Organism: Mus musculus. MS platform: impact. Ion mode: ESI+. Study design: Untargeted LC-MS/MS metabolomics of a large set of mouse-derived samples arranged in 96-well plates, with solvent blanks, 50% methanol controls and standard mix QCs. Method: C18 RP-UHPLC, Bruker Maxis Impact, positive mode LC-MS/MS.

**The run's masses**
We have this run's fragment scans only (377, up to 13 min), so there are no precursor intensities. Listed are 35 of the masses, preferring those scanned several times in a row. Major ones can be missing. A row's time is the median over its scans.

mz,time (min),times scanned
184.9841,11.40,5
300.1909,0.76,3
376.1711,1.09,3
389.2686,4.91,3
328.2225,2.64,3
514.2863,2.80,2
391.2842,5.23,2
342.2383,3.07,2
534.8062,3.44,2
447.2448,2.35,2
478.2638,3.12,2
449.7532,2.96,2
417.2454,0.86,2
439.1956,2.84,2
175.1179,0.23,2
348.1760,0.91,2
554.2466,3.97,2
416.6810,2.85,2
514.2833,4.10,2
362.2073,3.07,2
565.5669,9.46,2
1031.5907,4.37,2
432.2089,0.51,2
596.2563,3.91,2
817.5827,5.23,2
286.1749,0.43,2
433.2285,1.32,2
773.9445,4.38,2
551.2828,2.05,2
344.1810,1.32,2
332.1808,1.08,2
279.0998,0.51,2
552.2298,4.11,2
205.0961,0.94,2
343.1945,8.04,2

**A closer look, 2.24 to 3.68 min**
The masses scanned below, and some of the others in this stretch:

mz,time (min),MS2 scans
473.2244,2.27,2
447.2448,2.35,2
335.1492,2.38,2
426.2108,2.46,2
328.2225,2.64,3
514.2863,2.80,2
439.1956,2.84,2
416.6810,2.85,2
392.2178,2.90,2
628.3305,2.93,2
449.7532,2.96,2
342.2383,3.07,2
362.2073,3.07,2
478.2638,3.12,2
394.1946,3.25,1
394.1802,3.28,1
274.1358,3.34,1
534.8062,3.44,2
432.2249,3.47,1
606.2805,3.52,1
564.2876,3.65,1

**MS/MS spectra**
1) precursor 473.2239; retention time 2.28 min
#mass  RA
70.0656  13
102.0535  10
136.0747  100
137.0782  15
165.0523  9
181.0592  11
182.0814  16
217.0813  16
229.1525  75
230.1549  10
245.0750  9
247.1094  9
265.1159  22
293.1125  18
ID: Likely formula C20H32N4O9 ([M+H]+, ion C20H33N4O9+). Estimated probability 0.73.
Annotated peaks: 70.0656 = C4H8N+ | 102.0535 = C4H8NO2+ | 136.0747 = C8H10NO+ | 181.0592 = C8H9N2O3+ | 217.0813 = C8H13N2O5+ | 229.1525 = C11H21N2O3+ | 245.0750 = C9H13N2O6+ | 247.1094 = C18H15O+ | 265.1159 = C13H17N2O4+ | 293.1125 = C14H17N2O5+ (loss of C6H16N2O4)

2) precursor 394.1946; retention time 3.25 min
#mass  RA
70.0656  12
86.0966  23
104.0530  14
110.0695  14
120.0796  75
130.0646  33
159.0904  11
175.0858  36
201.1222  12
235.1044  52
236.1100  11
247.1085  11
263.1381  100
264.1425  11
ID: Likely formula C19H27N3O6 ([M+H]+, ion C19H28N3O6+). Estimated probability 0.86.
Annotated peaks: 70.0656 = C4H8N+ | 86.0966 = C5H12N+ | 120.0796 = C8H10N+ | 130.0646 = C9H8N+ | 159.0904 = C10H11N2+ | 175.0858 = C10H11N2O+ | 201.1222 = C9H17N2O3+ (loss of C10H11NO3) | 247.1085 = C16H13N3+• | 263.1381 = C14H19N2O3+ (loss of C5H9NO3)
Ranked candidates for C19H27N3O6 [M+H]+: Asp-Phe-Leu, CC(C)CC(NC(=O)C(Cc1ccccc1)NC(=O)C(N)CC(=O)O)C(=O)O (15%) | Asp-Phe-Ile, CCC(C)C(NC(=O)C(Cc1ccccc1)NC(=O)C(N)CC(=O)O)C(=O)O (8%) | other (77%)

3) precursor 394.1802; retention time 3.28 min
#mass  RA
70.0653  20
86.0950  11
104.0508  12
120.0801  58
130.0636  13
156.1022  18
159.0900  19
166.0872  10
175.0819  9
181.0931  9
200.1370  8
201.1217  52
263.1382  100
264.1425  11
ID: Likely formula C19H27N3O4S ([M+H]+, ion C19H28N3O4S+). Estimated probability 0.77.
Annotated peaks: 70.0653 = C4H8N+ | 86.0950 = C5H12N+ | 120.0801 = C8H10N+ | 130.0636 = C9H8N+ | 159.0900 = C10H11N2+ | 200.1370 = C9H18N3O2+ (loss of C10H10O2S) | 201.1217 = C9H17N2O3+ (loss of C10H11NOS) | 263.1382 = C14H19N2O3+ (loss of C5H9NOS)
Ranked candidates for C19H27N3O4S [M+H]+: Met-Pro-Phe, CSCCC(N)C(=O)N1CCCC1C(=O)NC(Cc1ccccc1)C(=O)O (47%) | Met-Phe-Pro, CSCCC(N)C(=O)NC(Cc1ccccc1)C(=O)N1CCCC1C(=O)O (4%) | other (49%)

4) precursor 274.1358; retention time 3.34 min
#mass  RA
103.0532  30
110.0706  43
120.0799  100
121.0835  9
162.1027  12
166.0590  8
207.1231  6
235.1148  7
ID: Fragments with one fitting formula: 120.0799 C8H10N+, 103.0532 C8H7+. Commonly read as 120.0799 (phenylalanine immonium), though other structures fit.

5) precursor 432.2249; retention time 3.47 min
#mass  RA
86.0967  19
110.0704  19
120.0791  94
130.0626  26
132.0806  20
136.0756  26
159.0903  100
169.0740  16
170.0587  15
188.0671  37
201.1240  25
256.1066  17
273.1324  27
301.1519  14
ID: Tentatively CC(C)CC(NC(=O)C(N)Cc1c[nH]c2ccccc12)C(=O)NC(CC(N)=O)C(=O)O or a related isomer (C21H29N5O5, [M+H]+). Estimated probability 0.51.
Annotated peaks: 86.0967 = C5H12N+ | 110.0704 = C5H8N3+ | 120.0791 = C8H10N+ | 132.0806 = C9H10N+ | 136.0756 = C8H10NO+ | 159.0903 = C10H11N2+ | 170.0587 = C11H8NO+ | 201.1240 = C12H15N3+• | 256.1066 = C14H14N3O2+ (loss of C7H16N2O3) | 273.1324 = C14H17N4O2+ (loss of C7H13NO3) | 301.1519 = C17H21N2O3+ (loss of C4H9N3O2)

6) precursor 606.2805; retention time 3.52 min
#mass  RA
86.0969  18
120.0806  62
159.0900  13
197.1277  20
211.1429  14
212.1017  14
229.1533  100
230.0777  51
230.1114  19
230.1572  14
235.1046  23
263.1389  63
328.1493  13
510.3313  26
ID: Fragments with one fitting formula: 159.0900 C10H11N2+, 120.0806 C8H10N+. Commonly read as 120.0806 (phenylalanine immonium), though other structures fit.

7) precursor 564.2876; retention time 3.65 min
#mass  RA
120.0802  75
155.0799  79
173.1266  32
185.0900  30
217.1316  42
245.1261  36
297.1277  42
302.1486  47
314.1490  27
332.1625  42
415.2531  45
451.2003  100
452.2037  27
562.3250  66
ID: Fragments with one fitting formula: 120.0802 C8H10N+. Commonly read as 120.0802 (phenylalanine immonium), though other structures fit.

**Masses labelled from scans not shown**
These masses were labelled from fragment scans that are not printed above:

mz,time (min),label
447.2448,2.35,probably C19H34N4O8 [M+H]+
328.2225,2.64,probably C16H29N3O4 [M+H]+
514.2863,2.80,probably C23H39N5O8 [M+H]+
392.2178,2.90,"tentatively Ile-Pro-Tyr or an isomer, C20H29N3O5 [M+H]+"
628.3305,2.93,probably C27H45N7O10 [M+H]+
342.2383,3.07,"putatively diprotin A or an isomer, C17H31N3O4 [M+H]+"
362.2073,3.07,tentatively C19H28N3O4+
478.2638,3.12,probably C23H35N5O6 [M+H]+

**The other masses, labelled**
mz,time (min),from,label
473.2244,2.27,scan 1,probably C20H32N4O9 [M+H]+
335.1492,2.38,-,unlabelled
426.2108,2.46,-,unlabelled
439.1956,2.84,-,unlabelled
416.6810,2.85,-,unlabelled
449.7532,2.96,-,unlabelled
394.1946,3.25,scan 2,probably C19H27N3O6 [M+H]+
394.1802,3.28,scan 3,probably C19H27N3O4S [M+H]+
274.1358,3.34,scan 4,unlabelled
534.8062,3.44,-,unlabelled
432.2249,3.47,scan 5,"tentatively CC(C)CC(NC(=O)C(N)Cc1c[nH]c2ccccc12)C(=O)NC(CC(N)=O)C(=O)O or an isomer, C21H29N5O5 [M+H]+"
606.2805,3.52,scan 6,unlabelled
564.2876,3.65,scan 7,unlabelled